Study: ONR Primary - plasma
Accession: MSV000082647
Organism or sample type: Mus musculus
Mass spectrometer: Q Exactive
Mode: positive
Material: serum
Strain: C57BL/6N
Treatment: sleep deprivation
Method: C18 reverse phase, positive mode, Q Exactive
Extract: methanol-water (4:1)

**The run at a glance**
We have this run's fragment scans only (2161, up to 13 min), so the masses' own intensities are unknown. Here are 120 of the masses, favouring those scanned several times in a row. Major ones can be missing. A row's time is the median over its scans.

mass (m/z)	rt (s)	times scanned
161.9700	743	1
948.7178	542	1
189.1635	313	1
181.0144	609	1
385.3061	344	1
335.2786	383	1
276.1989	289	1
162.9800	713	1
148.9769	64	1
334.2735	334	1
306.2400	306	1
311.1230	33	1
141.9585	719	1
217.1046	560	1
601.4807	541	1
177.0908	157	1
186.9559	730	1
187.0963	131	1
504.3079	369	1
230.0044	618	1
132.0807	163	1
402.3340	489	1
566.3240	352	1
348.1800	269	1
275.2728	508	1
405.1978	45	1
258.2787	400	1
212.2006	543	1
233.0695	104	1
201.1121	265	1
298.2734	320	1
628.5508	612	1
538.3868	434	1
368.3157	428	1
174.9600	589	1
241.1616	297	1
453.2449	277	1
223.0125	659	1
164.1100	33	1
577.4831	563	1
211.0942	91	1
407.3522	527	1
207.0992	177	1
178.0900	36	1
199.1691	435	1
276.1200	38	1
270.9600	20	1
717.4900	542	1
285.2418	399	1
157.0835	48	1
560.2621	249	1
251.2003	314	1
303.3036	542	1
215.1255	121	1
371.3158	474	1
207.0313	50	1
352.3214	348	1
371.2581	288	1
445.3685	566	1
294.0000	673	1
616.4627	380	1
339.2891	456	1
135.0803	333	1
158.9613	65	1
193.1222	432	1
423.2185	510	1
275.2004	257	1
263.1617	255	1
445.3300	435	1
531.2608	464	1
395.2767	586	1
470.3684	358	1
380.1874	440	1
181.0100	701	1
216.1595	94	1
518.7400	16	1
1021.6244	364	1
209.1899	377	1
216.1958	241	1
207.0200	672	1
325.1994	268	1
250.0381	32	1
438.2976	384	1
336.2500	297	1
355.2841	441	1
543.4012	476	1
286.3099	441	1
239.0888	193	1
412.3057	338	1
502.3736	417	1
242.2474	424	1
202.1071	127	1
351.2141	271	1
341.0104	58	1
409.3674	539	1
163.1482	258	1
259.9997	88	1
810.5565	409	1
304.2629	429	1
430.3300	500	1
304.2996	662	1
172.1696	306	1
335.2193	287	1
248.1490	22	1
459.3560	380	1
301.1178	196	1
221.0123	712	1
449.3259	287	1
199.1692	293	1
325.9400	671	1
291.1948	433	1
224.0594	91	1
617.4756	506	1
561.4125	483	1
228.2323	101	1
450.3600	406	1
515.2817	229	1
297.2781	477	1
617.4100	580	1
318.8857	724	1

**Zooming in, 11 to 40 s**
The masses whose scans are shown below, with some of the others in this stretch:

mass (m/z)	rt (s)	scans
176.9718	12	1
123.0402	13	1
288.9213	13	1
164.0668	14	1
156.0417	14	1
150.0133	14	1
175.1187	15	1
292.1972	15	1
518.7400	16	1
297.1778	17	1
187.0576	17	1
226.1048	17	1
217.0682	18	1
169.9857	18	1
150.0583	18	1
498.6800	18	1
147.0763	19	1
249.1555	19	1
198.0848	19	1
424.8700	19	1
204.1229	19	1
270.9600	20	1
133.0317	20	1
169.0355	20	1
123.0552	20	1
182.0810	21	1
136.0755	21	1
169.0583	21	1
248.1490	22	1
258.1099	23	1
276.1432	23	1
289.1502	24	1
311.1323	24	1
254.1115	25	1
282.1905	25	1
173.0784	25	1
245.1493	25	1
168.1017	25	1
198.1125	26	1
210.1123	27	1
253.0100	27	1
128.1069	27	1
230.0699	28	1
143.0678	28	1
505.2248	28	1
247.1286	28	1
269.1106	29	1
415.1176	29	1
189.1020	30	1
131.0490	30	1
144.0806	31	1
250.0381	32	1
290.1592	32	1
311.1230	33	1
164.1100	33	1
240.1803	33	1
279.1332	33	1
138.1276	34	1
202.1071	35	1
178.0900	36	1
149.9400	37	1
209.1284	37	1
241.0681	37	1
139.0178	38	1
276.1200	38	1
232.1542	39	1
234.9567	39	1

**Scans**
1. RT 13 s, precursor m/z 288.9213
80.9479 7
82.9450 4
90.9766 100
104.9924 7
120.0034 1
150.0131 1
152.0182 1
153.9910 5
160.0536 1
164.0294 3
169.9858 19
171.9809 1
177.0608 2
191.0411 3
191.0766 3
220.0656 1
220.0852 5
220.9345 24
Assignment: Likely inorganic or metal-containing ion.

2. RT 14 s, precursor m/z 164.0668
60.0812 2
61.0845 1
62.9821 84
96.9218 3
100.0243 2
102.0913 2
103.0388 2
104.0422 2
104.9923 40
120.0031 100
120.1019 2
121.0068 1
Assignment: Reads as magnesium adduct ion (MgC6H10N3O+). A better scan would help confirm this.

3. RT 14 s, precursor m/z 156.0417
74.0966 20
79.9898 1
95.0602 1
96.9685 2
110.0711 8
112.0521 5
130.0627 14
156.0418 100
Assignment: Precursor loses CO2 to 112.0521.

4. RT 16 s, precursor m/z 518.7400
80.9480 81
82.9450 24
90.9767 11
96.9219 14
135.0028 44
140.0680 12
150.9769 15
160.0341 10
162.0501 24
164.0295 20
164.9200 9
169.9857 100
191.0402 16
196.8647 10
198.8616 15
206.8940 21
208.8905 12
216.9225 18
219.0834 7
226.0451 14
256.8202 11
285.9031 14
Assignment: Likely inorganic or metal-containing ion.

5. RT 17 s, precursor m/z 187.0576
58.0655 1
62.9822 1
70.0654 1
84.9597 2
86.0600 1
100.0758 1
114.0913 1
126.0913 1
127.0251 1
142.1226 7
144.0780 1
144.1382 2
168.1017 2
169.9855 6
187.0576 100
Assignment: Unassigned.

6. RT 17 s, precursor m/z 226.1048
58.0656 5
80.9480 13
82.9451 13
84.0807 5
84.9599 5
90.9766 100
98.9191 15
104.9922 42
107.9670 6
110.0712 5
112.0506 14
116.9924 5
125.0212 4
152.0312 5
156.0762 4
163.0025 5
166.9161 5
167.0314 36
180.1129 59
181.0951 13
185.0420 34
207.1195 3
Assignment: Best ion formula, uncertain: C9H17NNaO4+.

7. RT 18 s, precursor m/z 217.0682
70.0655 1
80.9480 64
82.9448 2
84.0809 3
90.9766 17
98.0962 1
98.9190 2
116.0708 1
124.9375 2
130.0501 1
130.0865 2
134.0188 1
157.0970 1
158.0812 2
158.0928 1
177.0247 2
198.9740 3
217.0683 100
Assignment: Likely inorganic or metal-containing ion. A better scan would help confirm this.

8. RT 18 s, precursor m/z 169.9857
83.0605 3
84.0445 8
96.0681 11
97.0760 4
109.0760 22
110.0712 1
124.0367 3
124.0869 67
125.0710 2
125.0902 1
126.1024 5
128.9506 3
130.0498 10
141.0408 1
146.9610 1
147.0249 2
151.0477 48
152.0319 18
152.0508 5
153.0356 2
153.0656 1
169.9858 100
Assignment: No confident match or formula.

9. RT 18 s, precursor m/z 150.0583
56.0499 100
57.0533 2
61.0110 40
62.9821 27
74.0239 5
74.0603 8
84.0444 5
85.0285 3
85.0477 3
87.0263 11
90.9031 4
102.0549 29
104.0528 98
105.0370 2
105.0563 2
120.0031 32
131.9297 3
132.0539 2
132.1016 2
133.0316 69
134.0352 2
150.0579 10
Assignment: Putatively Methionine (C5H11NO2S, [M+H]+): CSCCC(N)C(=O)O.
Peak assignments: 56.0499 = C3H6N+; 61.0110 = C2H5S+; 74.0239 = C2H4NO2+; 74.0603 = C3H8NO+; 84.0444 = C4H6NO+; 85.0285 = C4H5O2+; 87.0263 = C4H7S+; 102.0549 = C4H8NO2+; 104.0528 = C4H10NS+; 105.0370 = C4H9OS+; 133.0316 = C5H9O2S+; 150.0579 = C5H12NO2S+ (precursor)

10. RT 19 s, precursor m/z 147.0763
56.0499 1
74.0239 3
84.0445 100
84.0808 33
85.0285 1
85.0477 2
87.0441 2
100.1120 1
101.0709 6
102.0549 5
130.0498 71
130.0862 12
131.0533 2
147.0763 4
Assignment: C5H10N2O3, seen as [M+H]+. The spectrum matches Glutamine, NC(=O)CCC(N)C(=O)O (MSI level 2).
Peak assignments: 56.0499 = C3H6N+; 84.0445 = C4H6NO+; 85.0285 = C4H5O2+; 101.0709 = C4H9N2O+; 102.0549 = C4H8NO2+; 130.0498 = C5H8NO3+; 147.0763 = C5H11N2O3+ (precursor)

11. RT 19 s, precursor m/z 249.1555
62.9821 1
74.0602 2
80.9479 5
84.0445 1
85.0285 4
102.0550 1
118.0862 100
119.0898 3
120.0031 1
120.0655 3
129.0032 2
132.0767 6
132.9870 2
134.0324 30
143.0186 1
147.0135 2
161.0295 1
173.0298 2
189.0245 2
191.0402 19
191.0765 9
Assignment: Best ion formula, uncertain: C9H21N4O4+. Another ion of the same compound would help confirm this.
Peak assignments: 118.0862 = C5H12NO2+; 132.0767 = C4H10N3O2+; 191.0765 = C5H11N4O4+

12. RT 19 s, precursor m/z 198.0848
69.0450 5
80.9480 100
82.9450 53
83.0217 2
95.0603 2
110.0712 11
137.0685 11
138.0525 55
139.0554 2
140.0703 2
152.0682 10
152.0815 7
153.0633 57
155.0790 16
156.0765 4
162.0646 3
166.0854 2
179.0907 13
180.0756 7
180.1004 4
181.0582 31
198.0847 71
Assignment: [M+Na]+ of C6H13N3O3: Citrulline, NC(=O)NCCCC(N)C(=O)O. Likely class: Carboxylic acids and derivatives.
Peak assignments: 69.0450 = C3H5N2+; 110.0712 = C5H8N3+; 137.0685 = C5H10N2NaO+; 138.0525 = C5H9NNaO2+; 153.0633 = C5H10N2NaO2+; 155.0790 = C5H12N2NaO2+; 181.0582 = C6H10N2NaO3+; 198.0847 = C6H13N3NaO3+ (precursor)
Candidates for C6H13N3O3 [M+Na]+, with the chance of each: 0.94 Citrulline, NC(=O)NCCCC(N)C(=O)O; 0.06 not listed

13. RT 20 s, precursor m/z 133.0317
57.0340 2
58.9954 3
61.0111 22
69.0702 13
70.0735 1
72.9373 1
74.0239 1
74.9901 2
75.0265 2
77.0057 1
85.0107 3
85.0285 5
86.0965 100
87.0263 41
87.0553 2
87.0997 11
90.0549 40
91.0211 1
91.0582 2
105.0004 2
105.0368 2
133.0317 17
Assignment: Elutes with scan 9, and the two masses fit one molecule, C5H11NO2S, as [M+H]+ there and [M+H-NH3]+ here. From this scan alone: Precursor loses CH2O2 to 87.0263. Fragments with one fitting formula: 85.0285 C4H5O2+, 69.0702 C5H9+.

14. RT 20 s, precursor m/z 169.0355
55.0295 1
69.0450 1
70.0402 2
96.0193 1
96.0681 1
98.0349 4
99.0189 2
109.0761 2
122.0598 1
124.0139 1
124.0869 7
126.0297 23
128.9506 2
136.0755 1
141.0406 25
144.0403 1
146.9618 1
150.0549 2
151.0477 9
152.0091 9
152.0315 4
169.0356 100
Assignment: Likely Uric acid, O=c1[nH]c(=O)c2[nH]c(O)nc2[nH]1 (C5H4N4O3, [M+H]+). Likely class: Imidazopyrimidines.
Peak assignments: 55.0295 = C2H3N2+; 98.0349 = C3H4N3O+; 99.0189 = C3H3N2O2+; 126.0297 = C4H4N3O2+; 141.0406 = C4H5N4O2+; 169.0356 = C5H5N4O3+ (precursor)
Candidates for C5H4N4O3 [M+H]+, with the chance of each: 0.83 Uric acid, O=c1[nH]c(=O)c2[nH]c(O)nc2[nH]1; 0.04 2,4-dihydro-1H-pyrazolo[4,3-d]pyrimidine-3,5,7-trione, O=c1[nH]c(=O)c2[nH][nH]c(=O)c2[nH]1; 0.13 not listed

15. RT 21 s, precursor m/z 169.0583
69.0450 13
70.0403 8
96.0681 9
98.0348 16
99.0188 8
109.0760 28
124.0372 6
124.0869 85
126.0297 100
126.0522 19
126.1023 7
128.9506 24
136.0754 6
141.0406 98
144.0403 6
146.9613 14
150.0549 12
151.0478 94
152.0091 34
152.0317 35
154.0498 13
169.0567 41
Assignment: Appears at about the same time as scan 10, and the two masses fit one molecule, C5H10N2O3, as [M+H]+ there and [M+Na]+ here. So this ion is probably C5H10N2NaO3+.

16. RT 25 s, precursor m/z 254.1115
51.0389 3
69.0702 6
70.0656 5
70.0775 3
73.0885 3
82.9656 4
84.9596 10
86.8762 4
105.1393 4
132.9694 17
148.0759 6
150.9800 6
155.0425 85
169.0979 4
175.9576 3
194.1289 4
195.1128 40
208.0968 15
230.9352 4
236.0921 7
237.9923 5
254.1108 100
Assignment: Best ion formula, uncertain: C9H17N3NaO4+. Another ion of the same compound would help confirm this.
Peak assignments: 69.0702 = C5H9+; 70.0656 = C4H8N+; 155.0425 = C4H8N2NaO3+; 169.0979 = C8H13N2O2+; 254.1108 = C9H17N3NaO4+ (precursor)

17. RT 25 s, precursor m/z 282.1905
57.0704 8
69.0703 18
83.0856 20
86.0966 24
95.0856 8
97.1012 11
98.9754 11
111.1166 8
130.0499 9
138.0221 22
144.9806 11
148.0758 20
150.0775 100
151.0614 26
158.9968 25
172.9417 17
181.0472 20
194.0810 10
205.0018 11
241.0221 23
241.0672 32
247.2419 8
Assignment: Fragments with one fitting formula: 151.0614 C6H7N4O+, 97.1012 C7H13+, 95.0856 C7H11+, 86.0966 C5H12N+, 83.0856 C6H11+, 69.0703 C5H9+, 57.0704 C4H9+. Commonly read as 86.0966 (leucine or isoleucine immonium), though other structures fit.

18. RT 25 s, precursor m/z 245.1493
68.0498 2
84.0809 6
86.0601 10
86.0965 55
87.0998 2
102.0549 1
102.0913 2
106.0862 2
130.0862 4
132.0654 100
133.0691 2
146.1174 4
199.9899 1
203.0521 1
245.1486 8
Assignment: [M+H]+ of C11H20N2O4; probably CC(C)CC(N)C(=O)N1CC(O)CC1C(=O)O or a near isomer.
Peak assignments: 84.0809 = C5H10N+; 86.0601 = C4H8NO+; 86.0965 = C5H12N+; 132.0654 = C5H10NO3+; 146.1174 = C7H16NO2+; 245.1486 = C11H21N2O4+ (precursor)

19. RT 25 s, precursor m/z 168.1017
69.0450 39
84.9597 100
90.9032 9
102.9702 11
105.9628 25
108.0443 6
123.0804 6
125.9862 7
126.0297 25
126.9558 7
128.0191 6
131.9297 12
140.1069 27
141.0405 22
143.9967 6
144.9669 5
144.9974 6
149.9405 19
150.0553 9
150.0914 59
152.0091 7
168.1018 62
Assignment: Likely formula C9H13NO2 ([M+H]+, ion C9H14NO2+). Much of the strong signal is not assigned to this ion.

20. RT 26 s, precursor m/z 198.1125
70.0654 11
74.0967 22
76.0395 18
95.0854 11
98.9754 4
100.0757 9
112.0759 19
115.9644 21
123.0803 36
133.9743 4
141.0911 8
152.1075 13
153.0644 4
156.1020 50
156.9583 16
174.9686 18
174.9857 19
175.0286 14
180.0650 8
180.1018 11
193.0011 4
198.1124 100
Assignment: Best ion formula, uncertain: C10H16NO3+.
Peak assignments: 70.0654 = C4H8N+; 74.0967 = C4H12N+; 76.0395 = C2H6NO2+; 95.0854 = C7H11+; 100.0757 = C5H10NO+; 112.0759 = C6H10NO+; 123.0803 = C8H11O+; 141.0911 = C8H13O2+; 152.1075 = C9H14NO+; 156.1020 = C8H14NO2+; 180.1018 = C10H14NO2+; 198.1124 = C10H16NO3+ (precursor)

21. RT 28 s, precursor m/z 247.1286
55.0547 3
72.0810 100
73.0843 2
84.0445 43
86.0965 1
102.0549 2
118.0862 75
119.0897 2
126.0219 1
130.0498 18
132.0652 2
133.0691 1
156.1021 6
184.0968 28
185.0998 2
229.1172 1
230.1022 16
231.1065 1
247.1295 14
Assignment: Likely gamma-glutamylvaline, CC(C)C(NC(=O)CCC(N)C(=O)O)C(=O)O (C10H18N2O5, [M+H]+).
Peak assignments: 72.0810 = C4H10N+ valine immonium; 84.0445 = C4H6NO+; 118.0862 = C5H12NO2+ (piece *NC(C(=O)O)C(C)C); 130.0498 = C5H8NO3+ (piece *C(=O)CCC(N)C(=O)O); 156.1021 = C8H14NO2+; 184.0968 = C9H14NO3+; 230.1022 = C10H16NO5+; 247.1295 = C10H19N2O5+ (precursor)
Candidates for C10H18N2O5 [M+H]+, with the chance of each: 0.71 gamma-glutamylvaline, CC(C)C(NC(=O)CCC(N)C(=O)O)C(=O)O; 0.04 2-amino-5-[[(1S)-1-carboxybutyl]amino]-5-oxopentanoic acid, CCCC(NC(=O)CCC(N)C(=O)O)C(=O)O; 0.25 not listed

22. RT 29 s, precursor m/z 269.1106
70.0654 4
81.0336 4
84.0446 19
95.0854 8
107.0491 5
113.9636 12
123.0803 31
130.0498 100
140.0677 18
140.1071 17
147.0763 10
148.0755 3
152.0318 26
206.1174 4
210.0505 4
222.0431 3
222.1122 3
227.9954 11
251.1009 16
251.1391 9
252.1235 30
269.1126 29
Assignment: Comes out with scan 21, and the two masses fit one molecule, C10H18N2O5, as [M+H]+ there and [M+Na]+ here. Tentatively gamma-glutamylvaline, CC(C)C(NC(=O)CCC(N)C(=O)O)C(=O)O (C10H18N2O5, [M+Na]+). Likely class: Carboxylic acids and derivatives. Another ion of the same compound would help confirm this.
Peak assignments: 70.0654 = C4H8N+; 84.0446 = C4H6NO+; 95.0854 = C7H11+; 107.0491 = C7H7O+; 123.0803 = C8H11O+; 130.0498 = C5H8NO3+; 140.0677 = C5H11NNaO2+; 140.1071 = C8H14NO+; 147.0763 = C5H11N2O3+; 152.0318 = C5H7NNaO3+; 251.1009 = C10H16N2NaO4+; 269.1126 = C10H18N2NaO5+ (precursor)

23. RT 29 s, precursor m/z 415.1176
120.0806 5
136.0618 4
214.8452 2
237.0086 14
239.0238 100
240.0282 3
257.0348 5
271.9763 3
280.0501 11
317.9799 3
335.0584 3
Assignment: No confident match or formula.

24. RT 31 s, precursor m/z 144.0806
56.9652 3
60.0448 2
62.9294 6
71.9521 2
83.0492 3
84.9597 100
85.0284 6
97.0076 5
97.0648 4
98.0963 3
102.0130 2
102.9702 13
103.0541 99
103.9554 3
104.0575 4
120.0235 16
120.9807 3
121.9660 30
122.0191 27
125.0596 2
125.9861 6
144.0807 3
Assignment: Best ion formula, uncertain: C10H10N+. Much of the strong signal is not assigned to this ion.

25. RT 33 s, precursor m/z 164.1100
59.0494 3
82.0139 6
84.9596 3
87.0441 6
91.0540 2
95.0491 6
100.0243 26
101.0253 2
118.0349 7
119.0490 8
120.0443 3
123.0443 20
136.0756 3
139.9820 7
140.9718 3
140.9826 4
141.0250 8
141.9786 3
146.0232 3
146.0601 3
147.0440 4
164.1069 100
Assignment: Fragments with one fitting formula: 59.0494 C3H7O+.

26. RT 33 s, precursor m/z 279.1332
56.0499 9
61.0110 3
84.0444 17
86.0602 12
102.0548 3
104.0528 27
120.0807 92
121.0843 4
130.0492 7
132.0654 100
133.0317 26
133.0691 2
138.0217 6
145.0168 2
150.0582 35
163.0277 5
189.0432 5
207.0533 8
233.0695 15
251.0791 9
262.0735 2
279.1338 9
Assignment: [M+H]+ of C14H18N2O4; probably NC(Cc1ccccc1)C(=O)N1CC(O)CC1C(=O)O or a near isomer.
Peak assignments: 56.0499 = C3H6N+; 84.0444 = C4H6NO+; 86.0602 = C4H8NO+; 120.0807 = C8H10N+; 130.0492 = C5H8NO3+; 132.0654 = C5H10NO3+; 279.1338 = C14H19N2O4+ (precursor)

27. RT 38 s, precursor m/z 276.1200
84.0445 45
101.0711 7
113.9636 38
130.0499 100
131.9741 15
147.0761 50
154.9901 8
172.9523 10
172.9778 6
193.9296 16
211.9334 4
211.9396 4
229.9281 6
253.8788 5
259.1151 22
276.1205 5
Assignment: Best ion formula, uncertain: C10H18N3O6+.
Peak assignments: 84.0445 = C4H6NO+; 101.0711 = C4H9N2O+; 130.0499 = C5H8NO3+; 147.0761 = C5H11N2O3+; 276.1205 = C10H18N3O6+ (precursor)

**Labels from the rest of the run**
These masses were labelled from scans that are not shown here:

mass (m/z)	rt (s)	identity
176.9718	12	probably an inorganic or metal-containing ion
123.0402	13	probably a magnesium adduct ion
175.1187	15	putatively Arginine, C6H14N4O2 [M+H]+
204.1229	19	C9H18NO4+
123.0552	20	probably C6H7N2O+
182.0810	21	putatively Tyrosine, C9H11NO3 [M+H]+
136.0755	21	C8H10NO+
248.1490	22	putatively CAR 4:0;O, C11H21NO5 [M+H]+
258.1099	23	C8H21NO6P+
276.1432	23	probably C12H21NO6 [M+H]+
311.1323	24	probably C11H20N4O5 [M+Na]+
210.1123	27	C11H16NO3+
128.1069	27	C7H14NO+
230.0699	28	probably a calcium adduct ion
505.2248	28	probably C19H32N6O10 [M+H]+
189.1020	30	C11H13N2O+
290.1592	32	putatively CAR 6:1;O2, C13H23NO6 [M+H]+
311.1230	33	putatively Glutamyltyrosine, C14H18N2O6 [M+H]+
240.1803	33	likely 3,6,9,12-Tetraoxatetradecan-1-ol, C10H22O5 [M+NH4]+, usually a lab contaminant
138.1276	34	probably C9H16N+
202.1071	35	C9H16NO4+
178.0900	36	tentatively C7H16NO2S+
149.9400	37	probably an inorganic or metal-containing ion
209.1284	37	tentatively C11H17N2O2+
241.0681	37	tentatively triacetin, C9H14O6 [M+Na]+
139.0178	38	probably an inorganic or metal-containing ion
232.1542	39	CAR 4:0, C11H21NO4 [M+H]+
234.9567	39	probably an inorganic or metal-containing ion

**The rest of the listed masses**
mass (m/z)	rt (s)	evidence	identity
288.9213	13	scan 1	probably an inorganic or metal-containing ion
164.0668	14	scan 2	probably a magnesium adduct ion
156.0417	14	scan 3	unknown
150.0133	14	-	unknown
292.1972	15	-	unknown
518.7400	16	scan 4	probably an inorganic or metal-containing ion
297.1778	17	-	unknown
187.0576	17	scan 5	unknown
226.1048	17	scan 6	tentatively C9H17NNaO4+
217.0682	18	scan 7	probably an inorganic or metal-containing ion
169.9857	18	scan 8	unknown
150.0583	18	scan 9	putatively Methionine, C5H11NO2S [M+H]+
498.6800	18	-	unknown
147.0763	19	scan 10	putatively Glutamine, C5H10N2O3 [M+H]+
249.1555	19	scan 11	tentatively C9H21N4O4+
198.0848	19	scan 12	Citrulline, C6H13N3O3 [M+Na]+
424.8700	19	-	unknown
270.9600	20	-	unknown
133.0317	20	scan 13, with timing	probably [M+H-NH3]+ of the molecule that gives 150.0583 (putatively Methionine)
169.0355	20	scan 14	likely Uric acid, C5H4N4O3 [M+H]+
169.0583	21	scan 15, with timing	probably [M+Na]+ of the molecule that gives 147.0763 (putatively Glutamine)
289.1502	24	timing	probably [M+H]+ of the molecule that gives 311.1323 (C11H20N4O5)
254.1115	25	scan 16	tentatively C9H17N3NaO4+
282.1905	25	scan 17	unknown
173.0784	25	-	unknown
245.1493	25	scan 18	likely CC(C)CC(N)C(=O)N1CC(O)CC1C(=O)O or an isomer, C11H20N2O4 [M+H]+
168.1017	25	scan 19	probably C9H13NO2 [M+H]+ (the spectrum may be mixed)
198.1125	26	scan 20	tentatively C10H16NO3+
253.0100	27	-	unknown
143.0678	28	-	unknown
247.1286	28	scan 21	likely gamma-glutamylvaline, C10H18N2O5 [M+H]+
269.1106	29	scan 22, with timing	probably [M+Na]+ of the molecule that gives 247.1286 (likely gamma-glutamylvaline)
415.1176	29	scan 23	unknown
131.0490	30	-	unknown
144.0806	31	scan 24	tentatively C10H10N+ (the spectrum may be mixed)
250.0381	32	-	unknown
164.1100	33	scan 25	unknown
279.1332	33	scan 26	likely NC(Cc1ccccc1)C(=O)N1CC(O)CC1C(=O)O or an isomer, C14H18N2O4 [M+H]+
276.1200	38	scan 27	tentatively C10H18N3O6+

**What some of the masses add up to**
- At 18 s, 2 masses probably come from one molecule, putatively Methionine (C5H11NO2S): 150.0583 [M+H]+ and 133.0317 [M+H-NH3]+.
- At 19 s, 2 masses probably come from one molecule, putatively Glutamine (C5H10N2O3): 147.0763 [M+H]+ and 169.0583 [M+Na]+.
- At 24 s, 2 masses probably come from one molecule, C11H20N4O5: 311.1323 [M+Na]+ and 289.1502 [M+H]+.
- At 28 s, 2 masses probably come from one molecule, likely gamma-glutamylvaline (C10H18N2O5): 247.1286 [M+H]+ and 269.1106 [M+Na]+.